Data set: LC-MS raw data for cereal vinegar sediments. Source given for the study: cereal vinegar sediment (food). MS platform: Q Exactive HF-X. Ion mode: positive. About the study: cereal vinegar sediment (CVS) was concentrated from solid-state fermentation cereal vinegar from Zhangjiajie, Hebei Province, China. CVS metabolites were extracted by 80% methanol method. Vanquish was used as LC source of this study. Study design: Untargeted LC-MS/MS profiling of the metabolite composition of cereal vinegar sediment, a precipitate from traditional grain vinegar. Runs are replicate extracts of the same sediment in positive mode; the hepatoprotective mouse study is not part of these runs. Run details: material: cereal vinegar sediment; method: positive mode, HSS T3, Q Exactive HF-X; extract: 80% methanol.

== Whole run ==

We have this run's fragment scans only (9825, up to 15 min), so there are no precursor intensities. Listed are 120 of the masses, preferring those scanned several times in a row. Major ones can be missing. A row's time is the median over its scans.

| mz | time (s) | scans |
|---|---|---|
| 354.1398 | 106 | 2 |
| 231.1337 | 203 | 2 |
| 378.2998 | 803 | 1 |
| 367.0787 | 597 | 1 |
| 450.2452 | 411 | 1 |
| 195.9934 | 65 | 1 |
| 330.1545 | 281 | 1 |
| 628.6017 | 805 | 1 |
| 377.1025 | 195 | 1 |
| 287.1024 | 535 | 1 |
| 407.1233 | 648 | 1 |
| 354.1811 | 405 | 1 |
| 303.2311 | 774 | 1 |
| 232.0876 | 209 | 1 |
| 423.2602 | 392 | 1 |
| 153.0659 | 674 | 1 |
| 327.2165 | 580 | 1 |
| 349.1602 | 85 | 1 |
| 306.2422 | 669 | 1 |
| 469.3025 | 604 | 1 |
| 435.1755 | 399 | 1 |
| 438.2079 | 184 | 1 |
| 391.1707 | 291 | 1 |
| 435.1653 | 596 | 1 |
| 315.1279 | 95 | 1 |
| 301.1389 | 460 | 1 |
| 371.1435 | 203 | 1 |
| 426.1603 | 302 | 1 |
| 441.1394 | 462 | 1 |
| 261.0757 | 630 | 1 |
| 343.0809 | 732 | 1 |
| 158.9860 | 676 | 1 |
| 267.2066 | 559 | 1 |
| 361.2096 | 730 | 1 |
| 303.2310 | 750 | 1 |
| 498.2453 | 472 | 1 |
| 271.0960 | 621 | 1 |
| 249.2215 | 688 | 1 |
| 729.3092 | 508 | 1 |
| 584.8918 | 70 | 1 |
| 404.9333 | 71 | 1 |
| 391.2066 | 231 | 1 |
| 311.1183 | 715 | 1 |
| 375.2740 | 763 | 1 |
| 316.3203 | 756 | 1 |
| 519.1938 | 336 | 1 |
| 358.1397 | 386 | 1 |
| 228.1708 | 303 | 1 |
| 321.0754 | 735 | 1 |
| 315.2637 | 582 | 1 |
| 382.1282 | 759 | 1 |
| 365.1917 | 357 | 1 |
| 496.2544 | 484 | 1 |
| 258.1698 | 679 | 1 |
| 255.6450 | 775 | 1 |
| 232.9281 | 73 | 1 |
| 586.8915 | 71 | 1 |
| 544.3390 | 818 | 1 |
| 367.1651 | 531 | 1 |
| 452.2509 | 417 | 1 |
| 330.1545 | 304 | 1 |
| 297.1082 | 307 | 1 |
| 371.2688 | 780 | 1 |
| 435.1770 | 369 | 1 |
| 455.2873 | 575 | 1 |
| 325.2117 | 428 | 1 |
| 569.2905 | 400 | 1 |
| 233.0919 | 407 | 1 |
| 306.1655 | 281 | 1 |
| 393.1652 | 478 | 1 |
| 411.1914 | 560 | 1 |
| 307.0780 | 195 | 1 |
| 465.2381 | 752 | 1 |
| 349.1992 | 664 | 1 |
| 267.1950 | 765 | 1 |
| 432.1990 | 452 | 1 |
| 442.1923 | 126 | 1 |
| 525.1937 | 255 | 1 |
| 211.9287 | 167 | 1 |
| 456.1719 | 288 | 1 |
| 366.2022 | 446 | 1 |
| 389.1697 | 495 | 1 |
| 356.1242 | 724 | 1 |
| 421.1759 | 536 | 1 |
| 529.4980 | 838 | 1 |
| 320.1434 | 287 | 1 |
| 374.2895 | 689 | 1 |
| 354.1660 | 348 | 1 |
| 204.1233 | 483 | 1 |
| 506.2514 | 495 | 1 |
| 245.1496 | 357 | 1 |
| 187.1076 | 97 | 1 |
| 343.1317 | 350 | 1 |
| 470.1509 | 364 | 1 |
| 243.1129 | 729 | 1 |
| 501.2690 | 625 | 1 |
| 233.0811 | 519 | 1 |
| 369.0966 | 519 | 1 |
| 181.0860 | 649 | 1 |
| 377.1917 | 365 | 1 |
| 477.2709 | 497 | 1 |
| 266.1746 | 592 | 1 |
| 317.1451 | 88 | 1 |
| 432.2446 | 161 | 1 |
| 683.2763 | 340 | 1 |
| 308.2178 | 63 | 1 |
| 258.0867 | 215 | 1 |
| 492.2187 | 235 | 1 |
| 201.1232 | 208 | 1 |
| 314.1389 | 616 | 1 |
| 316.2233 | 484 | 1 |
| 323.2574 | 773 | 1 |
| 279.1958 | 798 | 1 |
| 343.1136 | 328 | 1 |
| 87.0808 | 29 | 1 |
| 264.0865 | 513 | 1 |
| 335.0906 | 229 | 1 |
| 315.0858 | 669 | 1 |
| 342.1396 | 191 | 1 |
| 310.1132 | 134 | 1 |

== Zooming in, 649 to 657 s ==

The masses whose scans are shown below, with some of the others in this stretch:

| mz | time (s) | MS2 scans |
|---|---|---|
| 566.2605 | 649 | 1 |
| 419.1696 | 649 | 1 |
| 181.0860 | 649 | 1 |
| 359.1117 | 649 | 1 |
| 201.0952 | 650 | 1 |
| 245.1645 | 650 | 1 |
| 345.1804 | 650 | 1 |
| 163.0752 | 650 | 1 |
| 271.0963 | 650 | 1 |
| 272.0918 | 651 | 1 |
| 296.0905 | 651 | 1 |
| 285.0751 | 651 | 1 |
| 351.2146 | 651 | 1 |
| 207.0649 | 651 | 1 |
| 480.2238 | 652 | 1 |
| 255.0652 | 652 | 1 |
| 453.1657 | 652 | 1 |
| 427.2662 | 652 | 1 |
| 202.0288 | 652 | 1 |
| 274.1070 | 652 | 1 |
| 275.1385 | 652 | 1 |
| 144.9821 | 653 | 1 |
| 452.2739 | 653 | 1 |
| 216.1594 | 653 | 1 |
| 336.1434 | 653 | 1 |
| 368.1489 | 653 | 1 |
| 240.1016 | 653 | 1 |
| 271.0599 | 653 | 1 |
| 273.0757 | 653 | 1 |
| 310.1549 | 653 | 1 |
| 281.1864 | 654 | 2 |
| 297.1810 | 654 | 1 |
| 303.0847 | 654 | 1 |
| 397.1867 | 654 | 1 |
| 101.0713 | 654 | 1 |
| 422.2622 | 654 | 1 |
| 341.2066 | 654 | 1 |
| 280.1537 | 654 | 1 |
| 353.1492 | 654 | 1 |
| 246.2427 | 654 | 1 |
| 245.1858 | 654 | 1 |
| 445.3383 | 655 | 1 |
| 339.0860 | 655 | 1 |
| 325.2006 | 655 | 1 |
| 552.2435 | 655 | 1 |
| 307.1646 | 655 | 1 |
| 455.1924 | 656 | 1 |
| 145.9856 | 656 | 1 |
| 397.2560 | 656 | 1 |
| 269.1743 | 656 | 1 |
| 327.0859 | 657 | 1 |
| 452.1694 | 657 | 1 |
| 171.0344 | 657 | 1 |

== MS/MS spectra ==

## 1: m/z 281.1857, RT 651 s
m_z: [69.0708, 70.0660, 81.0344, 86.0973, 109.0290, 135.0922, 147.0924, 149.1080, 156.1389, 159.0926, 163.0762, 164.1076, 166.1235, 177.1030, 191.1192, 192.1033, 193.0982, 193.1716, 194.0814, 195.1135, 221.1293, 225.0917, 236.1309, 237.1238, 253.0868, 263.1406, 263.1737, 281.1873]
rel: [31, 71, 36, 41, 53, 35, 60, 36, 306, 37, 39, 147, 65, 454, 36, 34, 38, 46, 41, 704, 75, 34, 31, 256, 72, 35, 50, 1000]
Best ion formula, uncertain: C15H25N2O3+. Confidence 0.72.
Assigned peaks:
  69.0708: C5H9+
  70.0660: C4H8N+
  81.0344: C5H5O+
  86.0973: C5H12N+
  109.0290: C6H5O2+
  135.0922: C8H11N2+
  147.0924: C9H11N2+
  149.1080: C9H13N2+
  156.1389: C9H18NO+
  163.0762: C10H11O2+
  164.1076: C10H14NO+
  166.1235: C10H16NO+
  177.1030: C10H13N2O+
  191.1192: C11H15N2O+
  192.1033: C11H14NO2+
  193.0982: C10H13N2O2+
  193.1716: C12H21N2+
  194.0814: C10H12NO3+
  195.1135: C10H15N2O2+
  221.1293: C12H17N2O2+
  237.1238: C12H17N2O3+
  281.1873: C15H25N2O3+ precursor

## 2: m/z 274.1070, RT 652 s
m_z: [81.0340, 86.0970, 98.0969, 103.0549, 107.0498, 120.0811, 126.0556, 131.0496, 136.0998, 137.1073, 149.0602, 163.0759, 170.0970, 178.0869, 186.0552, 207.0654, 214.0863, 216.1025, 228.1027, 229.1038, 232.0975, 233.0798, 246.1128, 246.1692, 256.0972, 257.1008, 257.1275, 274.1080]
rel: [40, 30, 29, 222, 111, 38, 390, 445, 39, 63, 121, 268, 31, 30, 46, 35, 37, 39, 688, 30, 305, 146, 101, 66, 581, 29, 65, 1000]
Likely formula C15H15NO4 ([M+H]+, ion C15H16NO4+). Confidence 0.96.
Assigned peaks:
  81.0340: C5H5O+
  103.0549: C8H7+
  107.0498: C7H7O+
  120.0811: C8H10N+
  126.0556: C6H8NO2+
  131.0496: C9H7O+
  149.0602: C9H9O2+
  163.0759: C10H11O2+
  170.0970: C12H12N+
  178.0869: C10H12NO2+
  186.0552: C11H8NO2+
  207.0654: C11H11O4+
  214.0863: C13H12NO2+
  216.1025: C13H14NO2+
  228.1027: C14H14NO2+
  232.0975: C13H14NO3+
  246.1128: C14H16NO3+
  256.0972: C15H14NO3+
  274.1080: C15H16NO4+ precursor

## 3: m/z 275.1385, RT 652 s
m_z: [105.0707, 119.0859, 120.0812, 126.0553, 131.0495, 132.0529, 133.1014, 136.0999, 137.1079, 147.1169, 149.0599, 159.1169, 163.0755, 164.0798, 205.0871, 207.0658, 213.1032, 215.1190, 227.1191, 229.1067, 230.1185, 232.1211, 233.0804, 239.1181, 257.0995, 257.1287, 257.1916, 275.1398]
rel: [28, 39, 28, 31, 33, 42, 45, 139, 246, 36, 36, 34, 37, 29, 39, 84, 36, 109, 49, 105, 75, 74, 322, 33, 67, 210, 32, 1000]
Best ion formula, uncertain: C15H19N2O3+. This spectrum alone may not be enough to confirm it. Confidence 0.64.
Assigned peaks:
  105.0707: C8H9+
  119.0859: C9H11+
  120.0812: C8H10N+
  126.0553: C6H8NO2+
  131.0495: C9H7O+
  133.1014: C10H13+
  136.0999: C8H12N2+•
  137.1079: C8H13N2+
  147.1169: C11H15+
  149.0599: C9H9O2+
  159.1169: C12H15+
  163.0755: C10H11O2+
  205.0871: C12H13O3+
  213.1032: C13H13N2O+
  215.1190: C13H15N2O+
  227.1191: C14H15N2O+
  230.1185: C14H16NO2+
  232.1211: C13H16N2O2+•
  239.1181: C15H15N2O+
  257.1287: C15H17N2O2+
  275.1398: C15H19N2O3+ precursor

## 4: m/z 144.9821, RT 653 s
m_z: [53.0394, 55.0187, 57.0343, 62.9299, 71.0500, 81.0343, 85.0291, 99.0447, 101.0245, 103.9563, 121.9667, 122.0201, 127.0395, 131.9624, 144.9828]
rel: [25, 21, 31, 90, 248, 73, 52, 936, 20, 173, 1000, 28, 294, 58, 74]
Likely inorganic or metal-containing ion. This scan alone may not settle the call. Confidence 0.78.

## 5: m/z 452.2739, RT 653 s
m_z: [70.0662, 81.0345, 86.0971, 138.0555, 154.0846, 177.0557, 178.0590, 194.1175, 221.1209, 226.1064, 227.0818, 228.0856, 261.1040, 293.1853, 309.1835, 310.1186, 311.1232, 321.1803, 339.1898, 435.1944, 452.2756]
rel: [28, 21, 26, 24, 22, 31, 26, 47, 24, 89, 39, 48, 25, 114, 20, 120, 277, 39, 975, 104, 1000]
Likely formula C21H39N3O6 ([M+Na]+, ion C21H39N3NaO6+). Confidence 0.95.
Assigned peaks:
  194.1175: C11H16NO2+
  226.1064: C9H17NNaO4+
  228.0856: C8H15NNaO5+
  293.1853: C14H26N2NaO3+
  311.1232: C12H20N2NaO6+
  339.1898: C15H28N2NaO5+
  452.2756: C21H39N3NaO6+ precursor

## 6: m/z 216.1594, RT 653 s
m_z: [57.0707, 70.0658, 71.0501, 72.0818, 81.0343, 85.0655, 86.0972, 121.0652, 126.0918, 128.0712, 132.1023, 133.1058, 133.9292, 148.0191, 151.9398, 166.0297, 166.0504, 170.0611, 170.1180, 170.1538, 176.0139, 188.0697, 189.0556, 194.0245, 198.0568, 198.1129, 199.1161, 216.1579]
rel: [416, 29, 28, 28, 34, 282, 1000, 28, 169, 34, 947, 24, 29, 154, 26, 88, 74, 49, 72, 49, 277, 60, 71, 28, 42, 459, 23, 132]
Likely formula C11H21NO3 ([M+H]+, ion C11H22NO3+). Confidence 1.00. Class: Carboxylic acids and derivatives.
Assigned peaks:
  57.0707: C4H9+
  85.0655: C5H9O+
  86.0972: C5H12N+
  126.0918: C7H12NO+
  132.1023: C6H14NO2+
  170.1180: C9H16NO2+
  170.1538: C10H20NO+
  216.1579: C11H22NO3+ precursor

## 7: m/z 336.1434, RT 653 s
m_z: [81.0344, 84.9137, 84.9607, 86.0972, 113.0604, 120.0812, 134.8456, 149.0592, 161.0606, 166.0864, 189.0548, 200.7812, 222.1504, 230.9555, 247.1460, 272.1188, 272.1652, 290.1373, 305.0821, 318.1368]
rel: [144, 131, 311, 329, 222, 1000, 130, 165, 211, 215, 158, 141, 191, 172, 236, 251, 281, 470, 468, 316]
By mass alone: 120.0812 C8H10N+, 113.0604 C6H9O2+, 86.0972 C5H12N+, 81.0344 C5H5O+. Commonly read as 120.0812 (phenylalanine immonium), 86.0972 (leucine or isoleucine immonium), though other structures fit. No confident formula. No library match.

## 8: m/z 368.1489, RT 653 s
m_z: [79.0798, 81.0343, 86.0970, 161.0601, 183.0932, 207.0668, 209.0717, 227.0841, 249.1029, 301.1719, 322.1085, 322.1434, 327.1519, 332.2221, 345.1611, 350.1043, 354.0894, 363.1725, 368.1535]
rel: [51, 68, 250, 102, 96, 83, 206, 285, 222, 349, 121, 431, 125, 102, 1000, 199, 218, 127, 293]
Losses from the precursor: C2H6O to 322.1085. By mass alone: 86.0970 C5H12N+, 81.0343 C5H5O+. Commonly read as 86.0970 (leucine or isoleucine immonium), though other structures fit. No confident formula. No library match.

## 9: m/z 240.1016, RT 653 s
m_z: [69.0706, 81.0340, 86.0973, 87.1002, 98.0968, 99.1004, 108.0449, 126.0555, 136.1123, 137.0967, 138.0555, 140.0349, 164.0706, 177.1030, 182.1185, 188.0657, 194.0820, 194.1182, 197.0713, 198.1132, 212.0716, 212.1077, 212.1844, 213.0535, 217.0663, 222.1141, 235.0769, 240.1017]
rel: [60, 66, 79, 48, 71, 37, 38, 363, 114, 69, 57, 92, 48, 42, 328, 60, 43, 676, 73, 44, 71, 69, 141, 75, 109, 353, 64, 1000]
Best ion formula, uncertain: C15H14NO2+. This spectrum alone may not be enough to confirm it.

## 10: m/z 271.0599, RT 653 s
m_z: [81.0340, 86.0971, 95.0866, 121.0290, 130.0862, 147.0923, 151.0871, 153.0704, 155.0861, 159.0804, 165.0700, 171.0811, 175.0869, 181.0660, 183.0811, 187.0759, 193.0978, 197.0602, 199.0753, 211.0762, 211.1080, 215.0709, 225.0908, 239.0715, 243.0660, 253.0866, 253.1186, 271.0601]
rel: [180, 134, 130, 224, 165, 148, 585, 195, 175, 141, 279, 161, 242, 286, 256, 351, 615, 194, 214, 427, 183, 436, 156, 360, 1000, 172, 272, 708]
Losses from the precursor: CO to 243.0660, C2H2O3 to 197.0602. By mass alone: 151.0871 C8H11N2O+, 86.0971 C5H12N+, 81.0340 C5H5O+. No confident formula. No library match.

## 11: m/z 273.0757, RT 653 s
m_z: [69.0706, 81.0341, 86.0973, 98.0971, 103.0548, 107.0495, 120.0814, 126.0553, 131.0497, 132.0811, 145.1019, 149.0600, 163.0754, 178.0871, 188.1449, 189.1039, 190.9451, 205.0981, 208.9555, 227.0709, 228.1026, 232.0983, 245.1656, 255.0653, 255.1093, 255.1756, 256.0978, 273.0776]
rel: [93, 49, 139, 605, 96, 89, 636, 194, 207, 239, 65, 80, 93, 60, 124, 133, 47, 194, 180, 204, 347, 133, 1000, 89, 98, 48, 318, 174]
Losses from the precursor: CH2O2 to 227.0709. By mass alone: 145.1019 C11H13+, 126.0553 C6H8NO2+, 120.0814 C8H10N+, 107.0495 C7H7O+, 103.0548 C8H7+, 98.0971 C6H12N+, 86.0973 C5H12N+, 69.0706 C5H9+. Commonly read as 120.0814 (phenylalanine immonium), though other structures fit. No confident formula. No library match.

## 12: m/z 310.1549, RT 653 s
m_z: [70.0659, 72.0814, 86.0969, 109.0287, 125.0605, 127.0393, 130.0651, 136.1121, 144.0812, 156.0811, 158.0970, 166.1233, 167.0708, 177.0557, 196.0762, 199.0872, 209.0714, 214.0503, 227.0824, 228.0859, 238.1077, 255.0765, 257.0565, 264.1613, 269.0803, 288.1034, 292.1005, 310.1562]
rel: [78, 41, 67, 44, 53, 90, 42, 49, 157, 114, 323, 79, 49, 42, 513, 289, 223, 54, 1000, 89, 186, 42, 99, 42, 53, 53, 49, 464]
Formula candidates: C18H20N3O2+ 0.74. The first would be C18H19N3O2 as [M+H]+. If C18H20N3O2+: assigned product ions: 227.0824 C13H11N2O2+, 209.0714 C13H9N2O+, 199.0872 C12H11N2O+, 196.0762 C13H10NO+, 166.1233 C10H16NO+, 158.0970 C11H12N+, 156.0811 C11H10N+, 144.0812 C10H10N+, 136.1121 C9H14N+, 130.0651 C9H8N+, 125.0605 C7H9O2+, 109.0287 C6H5O2+, 86.0969 C5H12N+, 72.0814 C4H10N+, 70.0659 C4H8N+. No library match.

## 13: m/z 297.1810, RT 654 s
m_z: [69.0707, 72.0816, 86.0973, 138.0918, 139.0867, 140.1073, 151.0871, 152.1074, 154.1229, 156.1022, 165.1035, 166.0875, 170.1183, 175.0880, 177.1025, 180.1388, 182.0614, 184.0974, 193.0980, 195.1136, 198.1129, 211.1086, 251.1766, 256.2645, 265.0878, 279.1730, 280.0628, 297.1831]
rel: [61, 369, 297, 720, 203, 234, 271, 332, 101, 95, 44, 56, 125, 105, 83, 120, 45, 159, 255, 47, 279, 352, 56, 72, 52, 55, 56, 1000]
Best ion formula, uncertain: C15H25N2O4+. Confidence 0.84.
Assigned peaks:
  69.0707: C5H9+
  72.0816: C4H10N+
  86.0973: C5H12N+
  138.0918: C8H12NO+
  139.0867: C7H11N2O+
  140.1073: C8H14NO+
  151.0871: C8H11N2O+
  152.1074: C9H14NO+
  154.1229: C9H16NO+
  156.1022: C8H14NO2+
  165.1035: C9H13N2O+
  166.0875: C9H12NO2+
  170.1183: C9H16NO2+
  177.1025: C10H13N2O+
  180.1388: C11H18NO+
  184.0974: C9H14NO3+
  193.0980: C10H13N2O2+
  195.1136: C10H15N2O2+
  198.1129: C10H16NO3+
  211.1086: C10H15N2O3+
  251.1766: C14H23N2O2+
  297.1831: C15H25N2O4+ precursor

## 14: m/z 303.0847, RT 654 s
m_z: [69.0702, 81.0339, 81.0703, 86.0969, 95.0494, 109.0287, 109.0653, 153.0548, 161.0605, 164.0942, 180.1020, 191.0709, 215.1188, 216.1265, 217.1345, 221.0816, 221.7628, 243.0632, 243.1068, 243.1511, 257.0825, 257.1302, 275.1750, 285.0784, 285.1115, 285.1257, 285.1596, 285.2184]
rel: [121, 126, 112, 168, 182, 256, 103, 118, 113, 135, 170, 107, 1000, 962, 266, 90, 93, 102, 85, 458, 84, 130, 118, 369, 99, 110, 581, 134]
By mass alone: 109.0653 C7H9O+, 109.0287 C6H5O2+, 95.0494 C6H7O+, 86.0969 C5H12N+, 81.0703 C6H9+, 81.0339 C5H5O+, 69.0702 C5H9+. Commonly read as 86.0969 (leucine or isoleucine immonium), though other structures fit. No confident formula. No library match.

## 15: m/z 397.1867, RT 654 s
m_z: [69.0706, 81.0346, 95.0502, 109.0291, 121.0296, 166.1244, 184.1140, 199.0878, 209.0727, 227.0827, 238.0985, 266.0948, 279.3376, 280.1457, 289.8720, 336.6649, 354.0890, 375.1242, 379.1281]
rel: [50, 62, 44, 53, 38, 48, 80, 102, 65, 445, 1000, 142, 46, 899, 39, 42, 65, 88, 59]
Formula candidates: C21H25N4O4+ 0.67. The first would be C21H24N4O4 as [M+H]+. If C21H25N4O4+: assigned ions: 280.1457 C17H18N3O+, 238.0985 C14H12N3O+, 227.0827 C13H11N2O2+, 209.0727 C13H9N2O+, 199.0878 C12H11N2O+, 166.1244 C10H16NO+, 109.0291 C6H5O2+, 95.0502 C6H7O+, 81.0346 C5H5O+, 69.0706 C5H9+. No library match.

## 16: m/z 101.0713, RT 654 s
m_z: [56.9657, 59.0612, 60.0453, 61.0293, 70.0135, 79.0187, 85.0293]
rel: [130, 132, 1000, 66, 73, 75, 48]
Best ion formula, uncertain: C4H9N2O+. Confidence 0.88.
Assigned peaks:
  59.0612: C2H7N2+
  60.0453: C2H6NO+

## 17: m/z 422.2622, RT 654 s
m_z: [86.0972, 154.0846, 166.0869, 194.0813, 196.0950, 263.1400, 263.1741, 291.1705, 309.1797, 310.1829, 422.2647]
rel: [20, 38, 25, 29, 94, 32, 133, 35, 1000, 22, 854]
Likely formula C20H37N3O5 ([M+Na]+, ion C20H37N3NaO5+). Confidence 0.96.
Assigned peaks:
  196.0950: C8H15NNaO3+
  263.1741: C13H24N2NaO2+
  309.1797: C14H26N2NaO4+
  422.2647: C20H37N3NaO5+ precursor

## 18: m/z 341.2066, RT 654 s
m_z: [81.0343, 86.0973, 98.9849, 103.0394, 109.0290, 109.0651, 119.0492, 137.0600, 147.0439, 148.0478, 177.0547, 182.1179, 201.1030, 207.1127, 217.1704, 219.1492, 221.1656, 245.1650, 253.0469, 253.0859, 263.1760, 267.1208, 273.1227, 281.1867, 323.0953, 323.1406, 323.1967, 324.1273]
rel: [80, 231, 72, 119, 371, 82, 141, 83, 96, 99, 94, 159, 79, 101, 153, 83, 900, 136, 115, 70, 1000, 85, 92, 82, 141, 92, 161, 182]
Best ion formula, uncertain: C17H29N2O5+. Confidence 0.56.
Assigned peaks:
  81.0343: C5H5O+
  86.0973: C5H12N+
  103.0394: C4H7O3+
  109.0290: C6H5O2+
  109.0651: C7H9O+
  119.0492: C8H7O+
  137.0600: C8H9O2+
  147.0439: C9H7O2+
  177.0547: C10H9O3+
  182.1179: C10H16NO2+
  217.1704: C14H21N2+
  219.1492: C13H19N2O+
  221.1656: C13H21N2O+
  245.1650: C15H21N2O+
  263.1760: C15H23N2O2+
  281.1867: C15H25N2O3+

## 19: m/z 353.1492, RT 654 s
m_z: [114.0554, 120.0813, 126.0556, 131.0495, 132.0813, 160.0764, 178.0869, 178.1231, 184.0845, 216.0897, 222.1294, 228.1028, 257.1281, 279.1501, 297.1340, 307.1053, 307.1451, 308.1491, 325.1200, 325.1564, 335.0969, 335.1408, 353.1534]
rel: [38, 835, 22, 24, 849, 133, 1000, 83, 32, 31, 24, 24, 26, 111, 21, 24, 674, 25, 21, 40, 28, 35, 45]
Likely formula C20H20N2O4 ([M+H]+, ion C20H21N2O4+). Confidence 0.83. Class: Carboxylic acids and derivatives.
Assigned peaks:
  120.0813: C8H10N+
  132.0813: C9H10N+
  160.0764: C10H10NO+
  178.0869: C10H12NO2+
  178.1231: C11H16NO+
  279.1501: C18H19N2O+
  307.1451: C19H19N2O2+
  353.1534: C20H21N2O4+ precursor

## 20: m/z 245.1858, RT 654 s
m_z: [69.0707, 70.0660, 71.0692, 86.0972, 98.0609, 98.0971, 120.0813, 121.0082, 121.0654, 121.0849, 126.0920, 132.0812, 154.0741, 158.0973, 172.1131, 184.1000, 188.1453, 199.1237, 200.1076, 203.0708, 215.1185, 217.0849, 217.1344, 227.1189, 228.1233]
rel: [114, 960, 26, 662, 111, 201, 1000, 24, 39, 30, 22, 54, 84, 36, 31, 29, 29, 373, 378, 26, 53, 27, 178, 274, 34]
Likely formula C12H24N2O3 ([M+H]+, ion C12H25N2O3+). Confidence 0.92. Class: Carboxylic acids and derivatives.
Assigned peaks:
  69.0707: C5H9+
  70.0660: C4H8N+
  86.0972: C5H12N+
  98.0609: C5H8NO+
  98.0971: C6H12N+
  120.0813: C8H10N+
  132.0812: C9H10N+
Structure candidates for C12H24N2O3 [M+H]+, most likely first:
  Isoleucylisoleucine, CCC(C)C(N)C(=O)NC(C(=O)O)C(C)CC 8%
  H-Leu-Ile-OH, CCC(C)C(NC(=O)C(N)CC(C)C)C(=O)O 6%
  Leucylleucine, CC(C)CC(N)C(=O)NC(CC(C)C)C(=O)O 5%
  H-Ile-Leu-OH, CCC(C)C(N)C(=O)NC(CC(C)C)C(=O)O 4%
  other 77%

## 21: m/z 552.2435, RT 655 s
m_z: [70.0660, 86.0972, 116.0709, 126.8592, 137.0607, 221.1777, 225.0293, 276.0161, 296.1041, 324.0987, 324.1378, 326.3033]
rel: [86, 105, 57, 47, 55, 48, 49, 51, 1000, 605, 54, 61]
By mass alone: 137.0607 C8H9O2+, 116.0709 C5H10NO2+, 86.0972 C5H12N+, 70.0660 C4H8N+. No confident formula. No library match.

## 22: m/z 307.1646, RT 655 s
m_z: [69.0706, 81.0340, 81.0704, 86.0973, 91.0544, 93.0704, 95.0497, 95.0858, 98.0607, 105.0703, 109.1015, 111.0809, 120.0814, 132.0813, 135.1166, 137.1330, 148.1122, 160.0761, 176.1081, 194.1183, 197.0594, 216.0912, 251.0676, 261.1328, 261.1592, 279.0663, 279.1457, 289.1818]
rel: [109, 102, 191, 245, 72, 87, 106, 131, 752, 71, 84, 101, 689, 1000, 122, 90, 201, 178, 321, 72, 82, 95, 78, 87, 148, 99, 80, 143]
Likely formula C16H22N2O4 ([M+H]+, ion C16H23N2O4+). Confidence 0.84. Class: Carboxylic acids and derivatives.
Assigned peaks:
  69.0706: C5H9+
  81.0340: C5H5O+
  81.0704: C6H9+
  86.0973: C5H12N+
  91.0544: C7H7+
  93.0704: C7H9+
  95.0497: C6H7O+
  95.0858: C7H11+
  98.0607: C5H8NO+
  105.0703: C8H9+
  109.1015: C8H13+
  111.0809: C7H11O+
  120.0814: C8H10N+
  132.0813: C9H10N+
  135.1166: C10H15+
  137.1330: C10H17+
  148.1122: C10H14N+
  160.0761: C10H10NO+
  176.1081: C11H14NO+
  194.1183: C11H16NO2+

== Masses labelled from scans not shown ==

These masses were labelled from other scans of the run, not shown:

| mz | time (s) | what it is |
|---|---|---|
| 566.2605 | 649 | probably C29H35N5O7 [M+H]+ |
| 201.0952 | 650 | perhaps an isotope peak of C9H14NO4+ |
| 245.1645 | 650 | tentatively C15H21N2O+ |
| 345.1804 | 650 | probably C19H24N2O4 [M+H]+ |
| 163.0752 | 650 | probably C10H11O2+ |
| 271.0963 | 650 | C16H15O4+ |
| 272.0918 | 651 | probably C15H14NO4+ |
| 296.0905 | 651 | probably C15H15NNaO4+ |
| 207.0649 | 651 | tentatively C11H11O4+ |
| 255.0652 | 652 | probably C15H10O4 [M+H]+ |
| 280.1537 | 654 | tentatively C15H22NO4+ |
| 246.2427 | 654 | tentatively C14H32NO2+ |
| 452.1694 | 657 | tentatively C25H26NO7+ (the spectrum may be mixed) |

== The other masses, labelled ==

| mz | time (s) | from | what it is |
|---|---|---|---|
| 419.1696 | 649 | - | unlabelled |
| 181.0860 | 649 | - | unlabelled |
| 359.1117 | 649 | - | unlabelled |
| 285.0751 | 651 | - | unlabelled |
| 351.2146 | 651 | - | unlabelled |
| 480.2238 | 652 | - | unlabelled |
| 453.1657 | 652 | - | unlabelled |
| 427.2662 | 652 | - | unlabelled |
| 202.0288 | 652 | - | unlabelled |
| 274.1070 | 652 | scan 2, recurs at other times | probably C15H15NO4 [M+H]+ (perhaps background, or a peak's tail) |
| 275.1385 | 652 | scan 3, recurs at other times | tentatively C15H19N2O3+ (perhaps background, or a peak's tail) |
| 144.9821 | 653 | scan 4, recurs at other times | probably an inorganic or metal-containing ion (perhaps background, or a peak's tail) |
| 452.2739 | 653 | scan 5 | probably C21H39N3O6 [M+Na]+ |
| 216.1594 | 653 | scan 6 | probably C11H21NO3 [M+H]+ |
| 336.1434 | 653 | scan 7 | unlabelled |
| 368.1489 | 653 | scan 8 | unlabelled |
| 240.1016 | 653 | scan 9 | tentatively C15H14NO2+ |
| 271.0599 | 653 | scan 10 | unlabelled |
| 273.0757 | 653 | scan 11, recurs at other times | unlabelled (perhaps background, or a peak's tail) |
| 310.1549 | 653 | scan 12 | unlabelled |
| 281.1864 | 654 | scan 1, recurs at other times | tentatively C15H25N2O3+ (perhaps background, or a peak's tail) |
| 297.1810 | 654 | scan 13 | tentatively C15H25N2O4+ |
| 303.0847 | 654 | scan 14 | unlabelled |
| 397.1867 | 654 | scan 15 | unlabelled |
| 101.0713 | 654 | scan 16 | tentatively C4H9N2O+ |
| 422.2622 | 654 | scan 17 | probably C20H37N3O5 [M+Na]+ |
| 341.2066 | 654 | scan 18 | tentatively C17H29N2O5+ |
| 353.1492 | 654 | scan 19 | probably C20H20N2O4 [M+H]+ |
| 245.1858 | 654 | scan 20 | probably C12H24N2O3 [M+H]+ |
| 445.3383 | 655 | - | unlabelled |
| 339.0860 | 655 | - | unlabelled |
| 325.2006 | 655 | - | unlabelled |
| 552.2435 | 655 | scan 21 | unlabelled |
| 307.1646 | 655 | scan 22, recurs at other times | probably C16H22N2O4 [M+H]+ (perhaps background, or a peak's tail) |
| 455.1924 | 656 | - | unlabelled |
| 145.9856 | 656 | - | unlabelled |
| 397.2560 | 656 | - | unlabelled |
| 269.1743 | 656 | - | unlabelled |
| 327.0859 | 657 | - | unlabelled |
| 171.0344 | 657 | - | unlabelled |